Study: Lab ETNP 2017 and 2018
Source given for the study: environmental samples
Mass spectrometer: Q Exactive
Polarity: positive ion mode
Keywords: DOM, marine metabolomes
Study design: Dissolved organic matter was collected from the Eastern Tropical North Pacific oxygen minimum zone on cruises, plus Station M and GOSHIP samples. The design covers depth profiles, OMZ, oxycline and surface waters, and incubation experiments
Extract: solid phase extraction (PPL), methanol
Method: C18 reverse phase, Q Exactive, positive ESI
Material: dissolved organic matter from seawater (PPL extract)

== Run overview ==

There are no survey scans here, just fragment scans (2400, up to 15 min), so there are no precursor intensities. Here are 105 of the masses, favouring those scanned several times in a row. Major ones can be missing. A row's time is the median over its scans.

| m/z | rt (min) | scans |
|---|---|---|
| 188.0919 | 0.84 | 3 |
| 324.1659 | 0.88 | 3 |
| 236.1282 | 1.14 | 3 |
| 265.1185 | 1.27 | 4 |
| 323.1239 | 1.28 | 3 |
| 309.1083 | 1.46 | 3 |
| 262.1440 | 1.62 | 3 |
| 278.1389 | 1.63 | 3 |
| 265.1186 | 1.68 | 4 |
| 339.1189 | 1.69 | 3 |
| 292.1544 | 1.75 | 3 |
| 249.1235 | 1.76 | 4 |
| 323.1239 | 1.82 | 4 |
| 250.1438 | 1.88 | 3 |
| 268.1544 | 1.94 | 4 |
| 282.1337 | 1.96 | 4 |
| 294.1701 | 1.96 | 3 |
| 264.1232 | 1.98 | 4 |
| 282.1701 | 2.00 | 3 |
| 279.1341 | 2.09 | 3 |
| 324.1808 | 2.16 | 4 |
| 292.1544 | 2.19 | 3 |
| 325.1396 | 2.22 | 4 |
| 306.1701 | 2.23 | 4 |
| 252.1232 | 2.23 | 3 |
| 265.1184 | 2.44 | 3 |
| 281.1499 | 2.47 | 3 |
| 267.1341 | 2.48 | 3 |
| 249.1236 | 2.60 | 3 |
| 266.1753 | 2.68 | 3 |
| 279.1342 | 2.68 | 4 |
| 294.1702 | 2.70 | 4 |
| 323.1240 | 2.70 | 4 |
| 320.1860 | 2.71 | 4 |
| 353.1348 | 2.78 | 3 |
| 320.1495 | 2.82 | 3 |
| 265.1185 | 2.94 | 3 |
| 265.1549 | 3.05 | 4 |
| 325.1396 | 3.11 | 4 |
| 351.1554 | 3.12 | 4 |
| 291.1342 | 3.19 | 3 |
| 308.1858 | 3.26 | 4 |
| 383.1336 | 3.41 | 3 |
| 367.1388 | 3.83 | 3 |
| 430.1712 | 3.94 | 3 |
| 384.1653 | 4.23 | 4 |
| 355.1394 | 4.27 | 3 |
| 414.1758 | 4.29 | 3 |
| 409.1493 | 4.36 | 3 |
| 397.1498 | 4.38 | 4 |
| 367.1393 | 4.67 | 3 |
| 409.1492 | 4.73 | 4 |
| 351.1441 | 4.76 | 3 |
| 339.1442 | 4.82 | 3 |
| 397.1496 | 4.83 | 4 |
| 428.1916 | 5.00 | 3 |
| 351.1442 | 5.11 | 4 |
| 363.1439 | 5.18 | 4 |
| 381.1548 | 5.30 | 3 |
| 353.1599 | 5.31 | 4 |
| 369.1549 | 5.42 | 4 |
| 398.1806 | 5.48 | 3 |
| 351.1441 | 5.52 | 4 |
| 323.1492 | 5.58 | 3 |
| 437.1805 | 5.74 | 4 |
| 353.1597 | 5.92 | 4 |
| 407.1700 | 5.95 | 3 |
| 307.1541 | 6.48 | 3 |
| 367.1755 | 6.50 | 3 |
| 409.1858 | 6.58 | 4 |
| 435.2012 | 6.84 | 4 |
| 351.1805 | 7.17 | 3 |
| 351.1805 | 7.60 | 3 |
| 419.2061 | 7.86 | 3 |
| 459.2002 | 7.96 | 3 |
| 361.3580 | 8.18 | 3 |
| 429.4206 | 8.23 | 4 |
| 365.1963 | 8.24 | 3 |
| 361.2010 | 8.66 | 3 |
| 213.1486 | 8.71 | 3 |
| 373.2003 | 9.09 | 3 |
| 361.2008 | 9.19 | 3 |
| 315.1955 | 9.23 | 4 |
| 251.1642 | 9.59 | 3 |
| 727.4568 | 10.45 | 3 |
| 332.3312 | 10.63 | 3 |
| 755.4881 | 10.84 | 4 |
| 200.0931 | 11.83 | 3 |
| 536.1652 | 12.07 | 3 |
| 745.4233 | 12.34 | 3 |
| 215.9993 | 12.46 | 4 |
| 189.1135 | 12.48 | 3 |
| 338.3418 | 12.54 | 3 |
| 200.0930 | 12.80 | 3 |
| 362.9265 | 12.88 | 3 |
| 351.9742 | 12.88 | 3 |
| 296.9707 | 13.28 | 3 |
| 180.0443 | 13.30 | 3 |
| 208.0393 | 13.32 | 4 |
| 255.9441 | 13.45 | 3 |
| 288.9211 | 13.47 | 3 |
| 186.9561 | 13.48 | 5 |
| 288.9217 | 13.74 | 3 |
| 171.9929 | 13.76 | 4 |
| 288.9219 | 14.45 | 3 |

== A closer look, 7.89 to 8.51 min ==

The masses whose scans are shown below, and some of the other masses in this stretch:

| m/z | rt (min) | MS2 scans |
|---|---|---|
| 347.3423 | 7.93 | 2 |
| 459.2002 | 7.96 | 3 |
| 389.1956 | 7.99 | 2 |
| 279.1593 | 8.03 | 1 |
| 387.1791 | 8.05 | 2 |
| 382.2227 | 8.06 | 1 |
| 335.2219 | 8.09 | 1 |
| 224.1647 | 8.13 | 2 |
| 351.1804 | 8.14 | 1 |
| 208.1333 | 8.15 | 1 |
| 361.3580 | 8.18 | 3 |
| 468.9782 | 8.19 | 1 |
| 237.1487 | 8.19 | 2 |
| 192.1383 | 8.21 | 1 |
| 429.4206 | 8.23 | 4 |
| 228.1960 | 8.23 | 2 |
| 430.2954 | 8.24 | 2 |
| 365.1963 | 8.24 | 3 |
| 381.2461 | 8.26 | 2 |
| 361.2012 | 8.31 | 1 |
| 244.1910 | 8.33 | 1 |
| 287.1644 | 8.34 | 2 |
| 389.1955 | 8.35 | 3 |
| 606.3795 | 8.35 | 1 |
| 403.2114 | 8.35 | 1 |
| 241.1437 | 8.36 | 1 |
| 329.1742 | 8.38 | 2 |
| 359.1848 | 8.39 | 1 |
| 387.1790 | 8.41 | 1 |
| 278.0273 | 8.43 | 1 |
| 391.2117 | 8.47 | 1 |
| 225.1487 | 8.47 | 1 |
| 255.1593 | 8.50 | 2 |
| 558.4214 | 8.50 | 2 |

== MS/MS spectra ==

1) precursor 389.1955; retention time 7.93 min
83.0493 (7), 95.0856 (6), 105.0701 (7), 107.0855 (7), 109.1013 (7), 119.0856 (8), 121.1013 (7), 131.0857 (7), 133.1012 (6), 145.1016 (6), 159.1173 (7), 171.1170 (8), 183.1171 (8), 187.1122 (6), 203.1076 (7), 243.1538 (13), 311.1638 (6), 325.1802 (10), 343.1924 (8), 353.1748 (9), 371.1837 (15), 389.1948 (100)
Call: C22H29O6+; most likely C22H28O6 as [M+H]+. No structure assigned. Estimated probability 0.83.
Fragment ions: m/z 83.0493 C5H7O+ | m/z 95.0856 C7H11+ | m/z 105.0701 C8H9+ | m/z 107.0855 C8H11+ | m/z 109.1013 C8H13+ | m/z 119.0856 C9H11+ | m/z 121.1013 C9H13+ | m/z 131.0857 C10H11+ | m/z 133.1012 C10H13+ | m/z 159.1173 C12H15+ | m/z 171.1170 C13H15+ | m/z 183.1171 C14H15+ | m/z 187.1122 C13H15O+ | m/z 203.1076 C13H15O2+ | m/z 311.1638 C20H23O3+ | m/z 325.1802 C21H25O3+ | m/z 353.1748 C22H25O4+ | m/z 389.1948 C22H29O6+ (precursor)

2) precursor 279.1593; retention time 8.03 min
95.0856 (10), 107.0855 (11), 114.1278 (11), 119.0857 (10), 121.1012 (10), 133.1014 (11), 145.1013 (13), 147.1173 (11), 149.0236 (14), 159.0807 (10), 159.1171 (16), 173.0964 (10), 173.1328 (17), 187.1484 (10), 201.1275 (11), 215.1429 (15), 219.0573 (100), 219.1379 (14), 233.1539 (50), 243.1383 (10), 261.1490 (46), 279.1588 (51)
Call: C16H23O4+; most likely C16H22O4 as [M+H]+. No structure assigned. Estimated probability 0.96.
Fragment ions: m/z 95.0856 C7H11+ | m/z 107.0855 C8H11+ | m/z 119.0857 C9H11+ | m/z 121.1012 C9H13+ | m/z 133.1014 C10H13+ | m/z 147.1173 C11H15+ | m/z 149.0236 C8H5O3+ | m/z 159.0807 C11H11O+ | m/z 159.1171 C12H15+ | m/z 173.0964 C12H13O+ | m/z 173.1328 C13H17+ | m/z 187.1484 C14H19+ | m/z 201.1275 C14H17O+ | m/z 215.1429 C15H19O+ | m/z 219.1379 C14H19O2+ | m/z 233.1539 C15H21O2+ | m/z 243.1383 C16H19O2+ | m/z 261.1490 C16H21O3+ | m/z 279.1588 C16H23O4+ (precursor)

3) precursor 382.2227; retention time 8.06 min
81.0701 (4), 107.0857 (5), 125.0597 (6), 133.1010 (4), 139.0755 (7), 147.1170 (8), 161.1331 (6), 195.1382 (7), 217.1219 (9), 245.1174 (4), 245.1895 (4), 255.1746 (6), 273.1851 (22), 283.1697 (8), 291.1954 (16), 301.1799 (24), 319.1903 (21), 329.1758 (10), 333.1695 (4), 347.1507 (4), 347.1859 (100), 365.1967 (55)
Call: C20H32NO6+; most likely C20H28O6 as [M+NH4]+. No structure assigned. Estimated probability 0.99.
Fragment ions: m/z 81.0701 C6H9+ | m/z 107.0857 C8H11+ | m/z 125.0597 C7H9O2+ | m/z 133.1010 C10H13+ | m/z 139.0755 C8H11O2+ | m/z 147.1170 C11H15+ | m/z 161.1331 C12H17+ | m/z 195.1382 C12H19O2+ | m/z 217.1219 C14H17O2+ | m/z 245.1895 C17H25O+ | m/z 255.1746 C18H23O+ | m/z 273.1851 C18H25O2+ | m/z 283.1697 C19H23O2+ | m/z 291.1954 C18H27O3+ | m/z 301.1799 C19H25O3+ | m/z 319.1903 C19H27O4+ | m/z 329.1758 C20H25O4+ | m/z 333.1695 C19H25O5+ | m/z 347.1859 C20H27O5+ | m/z 365.1967 C20H29O6+

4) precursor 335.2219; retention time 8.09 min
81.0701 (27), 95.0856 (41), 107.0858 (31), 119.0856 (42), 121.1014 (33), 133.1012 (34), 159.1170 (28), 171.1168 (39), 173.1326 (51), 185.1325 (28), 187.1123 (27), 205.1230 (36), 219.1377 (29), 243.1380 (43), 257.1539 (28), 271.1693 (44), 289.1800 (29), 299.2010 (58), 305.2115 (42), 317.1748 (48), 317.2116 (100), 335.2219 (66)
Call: The ion is C20H31O4+. Estimated probability 1.00.
Fragment ions: m/z 81.0701 C6H9+ | m/z 95.0856 C7H11+ | m/z 107.0858 C8H11+ | m/z 119.0856 C9H11+ | m/z 121.1014 C9H13+ | m/z 133.1012 C10H13+ | m/z 159.1170 C12H15+ | m/z 171.1168 C13H15+ | m/z 173.1326 C13H17+ | m/z 185.1325 C14H17+ | m/z 187.1123 C13H15O+ | m/z 205.1230 C13H17O2+ | m/z 219.1377 C14H19O2+ | m/z 257.1539 C17H21O2+ | m/z 271.1693 C18H23O2+ | m/z 289.1800 C18H25O3+ | m/z 299.2010 C20H27O2+ | m/z 305.2115 C19H29O3+ | m/z 317.2116 C20H29O3+ | m/z 335.2219 C20H31O4+ (precursor)

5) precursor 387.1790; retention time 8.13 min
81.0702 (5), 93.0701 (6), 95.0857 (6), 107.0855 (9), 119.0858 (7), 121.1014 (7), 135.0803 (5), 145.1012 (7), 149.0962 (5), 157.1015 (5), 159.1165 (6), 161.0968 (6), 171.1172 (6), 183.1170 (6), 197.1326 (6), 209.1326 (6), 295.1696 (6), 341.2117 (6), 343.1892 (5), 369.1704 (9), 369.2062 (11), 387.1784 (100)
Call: Appears at about the same time as scan 3, and the two masses fit one molecule, C20H28O6, as [M+NH4]+ there and [M+Na]+ here. From this scan alone: Best ion formula, uncertain: C22H27O6+. This scan alone may not settle the call. Estimated probability 0.85.
Fragment ions: m/z 81.0702 C6H9+ | m/z 93.0701 C7H9+ | m/z 95.0857 C7H11+ | m/z 107.0855 C8H11+ | m/z 119.0858 C9H11+ | m/z 121.1014 C9H13+ | m/z 135.0803 C9H11O+ | m/z 149.0962 C10H13O+ | m/z 157.1015 C12H13+ | m/z 159.1165 C12H15+ | m/z 161.0968 C11H13O+ | m/z 171.1172 C13H15+ | m/z 183.1170 C14H15+ | m/z 197.1326 C15H17+ | m/z 209.1326 C16H17+ | m/z 295.1696 C20H23O2+ | m/z 369.1704 C22H25O5+ | m/z 387.1784 C22H27O6+ (precursor)

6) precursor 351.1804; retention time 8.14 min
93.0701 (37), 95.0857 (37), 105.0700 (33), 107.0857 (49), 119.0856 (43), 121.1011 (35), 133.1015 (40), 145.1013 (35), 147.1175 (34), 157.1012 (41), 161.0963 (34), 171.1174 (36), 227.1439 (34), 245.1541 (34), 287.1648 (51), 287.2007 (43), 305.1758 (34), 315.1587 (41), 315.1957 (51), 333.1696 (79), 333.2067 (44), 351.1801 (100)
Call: C19H27O6+; most likely C19H26O6 as [M+H]+. No structure assigned. Estimated probability 0.88.
Fragment ions: m/z 93.0701 C7H9+ | m/z 95.0857 C7H11+ | m/z 105.0700 C8H9+ | m/z 107.0857 C8H11+ | m/z 119.0856 C9H11+ | m/z 121.1011 C9H13+ | m/z 133.1015 C10H13+ | m/z 147.1175 C11H15+ | m/z 157.1012 C12H13+ | m/z 161.0963 C11H13O+ | m/z 171.1174 C13H15+ | m/z 227.1439 C16H19O+ | m/z 245.1541 C16H21O2+ | m/z 287.1648 C18H23O3+ | m/z 305.1758 C18H25O4+ | m/z 315.1587 C19H23O4+ | m/z 333.1696 C19H25O5+ | m/z 351.1801 C19H27O6+ (precursor)

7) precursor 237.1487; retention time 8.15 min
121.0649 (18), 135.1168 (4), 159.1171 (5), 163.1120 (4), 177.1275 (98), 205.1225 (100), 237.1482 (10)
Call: The ion is C14H21O3+. Estimated probability 1.00.
Fragment ions: m/z 121.0649 C8H9O+ | m/z 135.1168 C10H15+ | m/z 159.1171 C12H15+ | m/z 163.1120 C11H15O+ | m/z 177.1275 C12H17O+ | m/z 205.1225 C13H17O2+ | m/z 237.1482 C14H21O3+ (precursor)

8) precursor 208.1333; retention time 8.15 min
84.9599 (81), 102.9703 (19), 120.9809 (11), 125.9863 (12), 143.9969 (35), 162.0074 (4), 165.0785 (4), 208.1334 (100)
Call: Best ion formula, uncertain: C12H18NO2+. Some main peaks are unassigned, so the spectrum may be mixed.

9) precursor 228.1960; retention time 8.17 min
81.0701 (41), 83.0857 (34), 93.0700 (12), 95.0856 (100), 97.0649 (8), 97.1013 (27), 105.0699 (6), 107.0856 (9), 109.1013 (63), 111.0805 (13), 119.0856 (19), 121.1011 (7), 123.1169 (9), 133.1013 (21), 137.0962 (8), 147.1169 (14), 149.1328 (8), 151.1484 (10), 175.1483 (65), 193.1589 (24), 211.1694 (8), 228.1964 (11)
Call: The ion is C13H26NO2+. Estimated probability 1.00. Class: Fatty Acyls.
Fragment ions: m/z 81.0701 C6H9+ | m/z 83.0857 C6H11+ | m/z 93.0700 C7H9+ | m/z 95.0856 C7H11+ | m/z 97.0649 C6H9O+ | m/z 97.1013 C7H13+ | m/z 105.0699 C8H9+ | m/z 107.0856 C8H11+ | m/z 109.1013 C8H13+ | m/z 111.0805 C7H11O+ | m/z 119.0856 C9H11+ | m/z 121.1011 C9H13+ | m/z 123.1169 C9H15+ | m/z 133.1013 C10H13+ | m/z 147.1169 C11H15+ | m/z 149.1328 C11H17+ | m/z 151.1484 C11H19+ | m/z 175.1483 C13H19+ | m/z 193.1589 C13H21O+ | m/z 211.1694 C13H23O2+ | m/z 228.1964 C13H26NO2+ (precursor)

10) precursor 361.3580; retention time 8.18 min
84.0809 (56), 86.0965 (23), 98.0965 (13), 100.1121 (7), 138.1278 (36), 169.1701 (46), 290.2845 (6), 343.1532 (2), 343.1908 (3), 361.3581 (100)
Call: Ranked ion formulas (unconfirmed): C24H45N2+, score 0.64. Under C24H45N2+: peaks explained: 290.2845 C20H36N+, 169.1701 C10H21N2+, 138.1278 C9H16N+, 100.1121 C6H14N+, 98.0965 C6H12N+, 86.0965 C5H12N+, 84.0809 C5H10N+.

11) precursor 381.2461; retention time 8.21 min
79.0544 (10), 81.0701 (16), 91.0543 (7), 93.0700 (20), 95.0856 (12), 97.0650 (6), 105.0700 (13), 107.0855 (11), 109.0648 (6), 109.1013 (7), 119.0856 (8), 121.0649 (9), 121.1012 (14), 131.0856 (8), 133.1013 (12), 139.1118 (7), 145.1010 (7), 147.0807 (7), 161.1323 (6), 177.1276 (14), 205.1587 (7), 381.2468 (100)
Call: Ranked ion formulas (unconfirmed): C22H37O3S+, score 0.52. Under C22H37O3S+: assigned ions: 205.1587 C14H21O+, 177.1276 C12H17O+, 161.1323 C12H17+, 147.0807 C10H11O+, 139.1118 C9H15O+, 133.1013 C10H13+, 131.0856 C10H11+, 121.1012 C9H13+, 121.0649 C8H9O+, 119.0856 C9H11+, 109.1013 C8H13+, 109.0648 C7H9O+, 107.0855 C8H11+, 105.0700 C8H9+, 97.0650 C6H9O+, 95.0856 C7H11+, 93.0700 C7H9+, 91.0543 C7H7+, 81.0701 C6H9+, 79.0544 C6H7+.

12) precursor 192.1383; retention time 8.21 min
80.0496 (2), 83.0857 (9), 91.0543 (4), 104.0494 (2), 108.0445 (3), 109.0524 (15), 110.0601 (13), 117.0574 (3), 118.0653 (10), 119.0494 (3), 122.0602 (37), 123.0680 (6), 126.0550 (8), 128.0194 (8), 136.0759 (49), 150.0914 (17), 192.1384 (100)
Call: C12H18NO+; most likely C12H17NO as [M+H]+. No structure assigned. Estimated probability 0.88.
Fragment ions: m/z 80.0496 C5H6N+ | m/z 83.0857 C6H11+ | m/z 91.0543 C7H7+ | m/z 104.0494 C7H6N+ | m/z 108.0445 C6H6NO+ | m/z 109.0524 C6H7NO+• | m/z 110.0601 C6H8NO+ | m/z 118.0653 C8H8N+ | m/z 119.0494 C8H7O+ | m/z 122.0602 C7H8NO+ | m/z 123.0680 C7H9NO+• | m/z 136.0759 C8H10NO+ | m/z 150.0914 C9H12NO+ | m/z 192.1384 C12H18NO+ (precursor)

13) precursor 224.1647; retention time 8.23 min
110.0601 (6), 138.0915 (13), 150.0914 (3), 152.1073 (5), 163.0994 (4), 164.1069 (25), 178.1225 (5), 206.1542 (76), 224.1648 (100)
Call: C13H22NO2+; most likely C13H21NO2 as [M+H]+. No structure assigned. Estimated probability 0.85.
Fragment ions: m/z 110.0601 C6H8NO+ | m/z 138.0915 C8H12NO+ | m/z 150.0914 C9H12NO+ | m/z 152.1073 C9H14NO+ | m/z 164.1069 C10H14NO+ | m/z 178.1225 C11H16NO+ | m/z 206.1542 C13H20NO+ | m/z 224.1648 C13H22NO2+ (precursor)

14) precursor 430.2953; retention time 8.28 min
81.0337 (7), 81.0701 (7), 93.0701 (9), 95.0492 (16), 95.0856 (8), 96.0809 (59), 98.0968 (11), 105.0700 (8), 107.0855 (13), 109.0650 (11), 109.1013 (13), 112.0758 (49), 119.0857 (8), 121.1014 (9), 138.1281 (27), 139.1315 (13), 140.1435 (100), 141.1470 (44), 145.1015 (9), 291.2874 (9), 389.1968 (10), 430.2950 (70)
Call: The ion is C26H40NO4+. Estimated probability 0.97.
Fragment ions: m/z 81.0337 C5H5O+ | m/z 81.0701 C6H9+ | m/z 93.0701 C7H9+ | m/z 95.0492 C6H7O+ | m/z 95.0856 C7H11+ | m/z 96.0809 C6H10N+ | m/z 98.0968 C6H12N+ | m/z 105.0700 C8H9+ | m/z 107.0855 C8H11+ | m/z 109.0650 C7H9O+ | m/z 109.1013 C8H13+ | m/z 112.0758 C6H10NO+ | m/z 119.0857 C9H11+ | m/z 121.1014 C9H13+ | m/z 138.1281 C9H16N+ | m/z 140.1435 C9H18N+ | m/z 430.2950 C26H40NO4+ (precursor)

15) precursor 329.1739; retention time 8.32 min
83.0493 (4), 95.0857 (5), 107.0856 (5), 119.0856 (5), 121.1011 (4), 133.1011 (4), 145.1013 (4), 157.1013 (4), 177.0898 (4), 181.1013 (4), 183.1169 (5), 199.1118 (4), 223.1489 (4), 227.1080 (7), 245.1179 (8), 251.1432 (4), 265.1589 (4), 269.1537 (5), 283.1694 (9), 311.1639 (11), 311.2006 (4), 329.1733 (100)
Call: The ion is C20H25O4+. Estimated probability 1.00.
Fragment ions: m/z 83.0493 C5H7O+ | m/z 95.0857 C7H11+ | m/z 107.0856 C8H11+ | m/z 119.0856 C9H11+ | m/z 121.1011 C9H13+ | m/z 133.1011 C10H13+ | m/z 157.1013 C12H13+ | m/z 181.1013 C14H13+ | m/z 183.1169 C14H15+ | m/z 199.1118 C14H15O+ | m/z 223.1489 C17H19+ | m/z 245.1179 C15H17O3+ | m/z 251.1432 C18H19O+ | m/z 265.1589 C19H21O+ | m/z 269.1537 C18H21O2+ | m/z 283.1694 C19H23O2+ | m/z 311.1639 C20H23O3+ | m/z 329.1733 C20H25O4+ (precursor)

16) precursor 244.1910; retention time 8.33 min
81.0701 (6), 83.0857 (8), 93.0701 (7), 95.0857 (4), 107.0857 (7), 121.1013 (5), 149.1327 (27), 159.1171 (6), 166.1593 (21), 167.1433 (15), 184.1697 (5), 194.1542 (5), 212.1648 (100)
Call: C13H26NO3+; most likely C13H25NO3 as [M+H]+. No structure assigned. Estimated probability 1.00. Class: Fatty Acyls.
Fragment ions: m/z 81.0701 C6H9+ | m/z 83.0857 C6H11+ | m/z 93.0701 C7H9+ | m/z 95.0857 C7H11+ | m/z 107.0857 C8H11+ | m/z 121.1013 C9H13+ | m/z 149.1327 C11H17+ | m/z 159.1171 C12H15+ | m/z 166.1593 C11H20N+ | m/z 167.1433 C11H19O+ | m/z 184.1697 C11H22NO+ | m/z 194.1542 C12H20NO+ | m/z 212.1648 C12H22NO2+

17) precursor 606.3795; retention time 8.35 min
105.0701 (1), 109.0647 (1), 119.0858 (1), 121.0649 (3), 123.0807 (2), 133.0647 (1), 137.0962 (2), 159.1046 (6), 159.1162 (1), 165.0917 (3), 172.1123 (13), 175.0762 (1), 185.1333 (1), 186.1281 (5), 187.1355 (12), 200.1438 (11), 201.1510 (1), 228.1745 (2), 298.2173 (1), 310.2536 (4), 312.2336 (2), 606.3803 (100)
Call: Ranked ion formulas (unconfirmed): C37H52NO6+, score 0.67. Under C37H52NO6+: assigned product ions: 312.2336 C21H30NO+, 310.2536 C22H32N+, 298.2173 C20H28NO+, 228.1745 C16H22N+, 200.1438 C14H18N+, 186.1281 C13H16N+, 185.1333 C14H17+, 175.0762 C11H11O2+, 172.1123 C12H14N+, 165.0917 C10H13O2+, 159.1162 C12H15+, 137.0962 C9H13O+, 133.0647 C9H9O+, 123.0807 C8H11O+, 121.0649 C8H9O+, 119.0858 C9H11+, 109.0647 C7H9O+, 105.0701 C8H9+.

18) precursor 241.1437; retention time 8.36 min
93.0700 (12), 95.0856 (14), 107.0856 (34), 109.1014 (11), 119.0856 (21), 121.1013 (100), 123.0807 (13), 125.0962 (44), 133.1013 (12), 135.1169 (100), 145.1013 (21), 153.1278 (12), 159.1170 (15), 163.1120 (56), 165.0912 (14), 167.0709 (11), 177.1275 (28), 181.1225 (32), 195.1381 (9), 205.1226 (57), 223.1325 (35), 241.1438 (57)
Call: C13H21O4+; most likely C13H20O4 as [M+H]+. No structure assigned. Estimated probability 0.96.
Fragment ions: m/z 93.0700 C7H9+ | m/z 95.0856 C7H11+ | m/z 107.0856 C8H11+ | m/z 109.1014 C8H13+ | m/z 119.0856 C9H11+ | m/z 121.1013 C9H13+ | m/z 123.0807 C8H11O+ | m/z 125.0962 C8H13O+ | m/z 133.1013 C10H13+ | m/z 135.1169 C10H15+ | m/z 153.1278 C10H17O+ | m/z 159.1170 C12H15+ | m/z 163.1120 C11H15O+ | m/z 165.0912 C10H13O2+ | m/z 167.0709 C9H11O3+ | m/z 177.1275 C12H17O+ | m/z 181.1225 C11H17O2+ | m/z 195.1381 C12H19O2+ | m/z 205.1226 C13H17O2+ | m/z 223.1325 C13H19O3+ | m/z 241.1438 C13H21O4+ (precursor)

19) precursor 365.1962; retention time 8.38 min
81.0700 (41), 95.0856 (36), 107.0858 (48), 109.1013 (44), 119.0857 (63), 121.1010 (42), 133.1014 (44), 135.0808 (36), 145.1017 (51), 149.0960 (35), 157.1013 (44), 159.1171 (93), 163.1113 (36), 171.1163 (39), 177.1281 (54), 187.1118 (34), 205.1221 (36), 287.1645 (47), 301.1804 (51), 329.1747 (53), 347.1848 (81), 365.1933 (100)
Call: C20H29O6+; most likely C20H28O6 as [M+H]+. No structure assigned. Estimated probability 0.91.
Fragment ions: m/z 81.0700 C6H9+ | m/z 95.0856 C7H11+ | m/z 107.0858 C8H11+ | m/z 109.1013 C8H13+ | m/z 119.0857 C9H11+ | m/z 121.1010 C9H13+ | m/z 133.1014 C10H13+ | m/z 135.0808 C9H11O+ | m/z 149.0960 C10H13O+ | m/z 157.1013 C12H13+ | m/z 159.1171 C12H15+ | m/z 163.1113 C11H15O+ | m/z 171.1163 C13H15+ | m/z 177.1281 C12H17O+ | m/z 187.1118 C13H15O+ | m/z 205.1221 C13H17O2+ | m/z 287.1645 C18H23O3+ | m/z 301.1804 C19H25O3+ | m/z 329.1747 C20H25O4+ | m/z 347.1848 C20H27O5+ | m/z 365.1933 C20H29O6+ (precursor)

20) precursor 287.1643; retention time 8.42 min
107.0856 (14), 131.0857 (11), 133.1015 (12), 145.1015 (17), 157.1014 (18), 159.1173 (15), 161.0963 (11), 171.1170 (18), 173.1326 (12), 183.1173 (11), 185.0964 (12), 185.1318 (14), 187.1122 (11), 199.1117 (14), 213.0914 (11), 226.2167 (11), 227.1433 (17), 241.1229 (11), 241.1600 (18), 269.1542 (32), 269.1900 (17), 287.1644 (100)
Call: The ion is C18H23O3+. Estimated probability 1.00.
Fragment ions: m/z 107.0856 C8H11+ | m/z 131.0857 C10H11+ | m/z 133.1015 C10H13+ | m/z 157.1014 C12H13+ | m/z 159.1173 C12H15+ | m/z 161.0963 C11H13O+ | m/z 171.1170 C13H15+ | m/z 173.1326 C13H17+ | m/z 183.1173 C14H15+ | m/z 185.0964 C13H13O+ | m/z 185.1318 C14H17+ | m/z 187.1122 C13H15O+ | m/z 199.1117 C14H15O+ | m/z 213.0914 C14H13O2+ | m/z 227.1433 C16H19O+ | m/z 241.1229 C16H17O2+ | m/z 269.1542 C18H21O2+ | m/z 287.1644 C18H23O3+ (precursor)

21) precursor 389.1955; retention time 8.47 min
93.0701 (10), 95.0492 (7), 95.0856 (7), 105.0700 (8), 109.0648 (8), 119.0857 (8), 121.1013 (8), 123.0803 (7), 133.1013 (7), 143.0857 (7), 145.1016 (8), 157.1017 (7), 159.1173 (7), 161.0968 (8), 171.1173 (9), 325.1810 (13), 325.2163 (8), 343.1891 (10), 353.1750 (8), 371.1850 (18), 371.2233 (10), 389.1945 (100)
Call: The ion is C22H29O6+. Estimated probability 1.00.
Possible structures for C22H28O6 [M+H]+ (probability): Quassin, COC1=CC(C)C2CC3OC(=O)CC4C(C)=C(OC)C(=O)C(C2(C)C1=O)C34C 0.16 | COC1=CC(C)C2CC3OC(=O)C=C4C(C)C5OCOC5C(C43C)C2(C)C1=O 0.10 | none of these 0.74
Fragment ions: m/z 93.0701 C7H9+ | m/z 95.0492 C6H7O+ | m/z 95.0856 C7H11+ | m/z 105.0700 C8H9+ | m/z 109.0648 C7H9O+ | m/z 119.0857 C9H11+ | m/z 121.1013 C9H13+ | m/z 123.0803 C8H11O+ | m/z 133.1013 C10H13+ | m/z 143.0857 C11H11+ | m/z 157.1017 C12H13+ | m/z 159.1173 C12H15+ | m/z 161.0968 C11H13O+ | m/z 171.1173 C13H15+ | m/z 325.1810 C21H25O3+ | m/z 353.1750 C22H25O4+ | m/z 371.1850 C22H27O5+ | m/z 389.1945 C22H29O6+ (precursor)

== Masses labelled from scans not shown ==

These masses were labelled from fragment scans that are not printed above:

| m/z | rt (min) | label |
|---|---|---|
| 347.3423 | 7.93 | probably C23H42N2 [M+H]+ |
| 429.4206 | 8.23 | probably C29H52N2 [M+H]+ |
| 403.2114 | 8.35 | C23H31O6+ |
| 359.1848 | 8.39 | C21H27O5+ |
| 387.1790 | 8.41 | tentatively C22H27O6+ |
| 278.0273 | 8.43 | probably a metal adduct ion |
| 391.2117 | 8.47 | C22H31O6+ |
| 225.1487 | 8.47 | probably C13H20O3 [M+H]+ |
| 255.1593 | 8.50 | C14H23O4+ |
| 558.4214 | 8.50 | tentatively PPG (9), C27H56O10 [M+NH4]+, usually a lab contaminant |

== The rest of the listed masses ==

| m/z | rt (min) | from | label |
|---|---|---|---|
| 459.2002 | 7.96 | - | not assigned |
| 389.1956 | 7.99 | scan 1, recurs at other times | probably C22H28O6 [M+H]+ (perhaps background, or a peak's tail) |
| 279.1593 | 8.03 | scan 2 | probably C16H22O4 [M+H]+ |
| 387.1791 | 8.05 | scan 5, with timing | tentatively C22H27O6+, though it may just be [M+Na]+ of the molecule that gives 382.2227 (C20H28O6) |
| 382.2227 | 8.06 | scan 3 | probably C20H28O6 [M+NH4]+ |
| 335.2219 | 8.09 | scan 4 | C20H31O4+ |
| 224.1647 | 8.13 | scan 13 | probably C13H21NO2 [M+H]+ |
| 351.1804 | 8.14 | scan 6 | probably C19H26O6 [M+H]+ |
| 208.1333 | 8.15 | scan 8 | tentatively C12H18NO2+ (the spectrum may be mixed) |
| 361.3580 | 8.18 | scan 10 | not assigned |
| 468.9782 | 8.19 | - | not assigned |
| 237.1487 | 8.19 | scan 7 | C14H21O3+ |
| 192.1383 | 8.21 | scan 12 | probably C12H17NO [M+H]+ |
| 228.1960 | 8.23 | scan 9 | C13H26NO2+ |
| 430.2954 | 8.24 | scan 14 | C26H40NO4+ |
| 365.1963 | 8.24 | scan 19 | probably C20H28O6 [M+H]+ |
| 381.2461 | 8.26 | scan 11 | not assigned |
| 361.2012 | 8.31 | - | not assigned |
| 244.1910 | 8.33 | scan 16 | probably C13H25NO3 [M+H]+ |
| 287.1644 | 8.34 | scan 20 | C18H23O3+ |
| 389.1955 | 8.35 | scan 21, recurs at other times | C22H29O6+ (perhaps background, or a peak's tail) |
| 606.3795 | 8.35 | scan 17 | not assigned |
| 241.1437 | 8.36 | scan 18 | probably C13H20O4 [M+H]+ |
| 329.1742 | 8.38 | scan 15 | C20H25O4+ |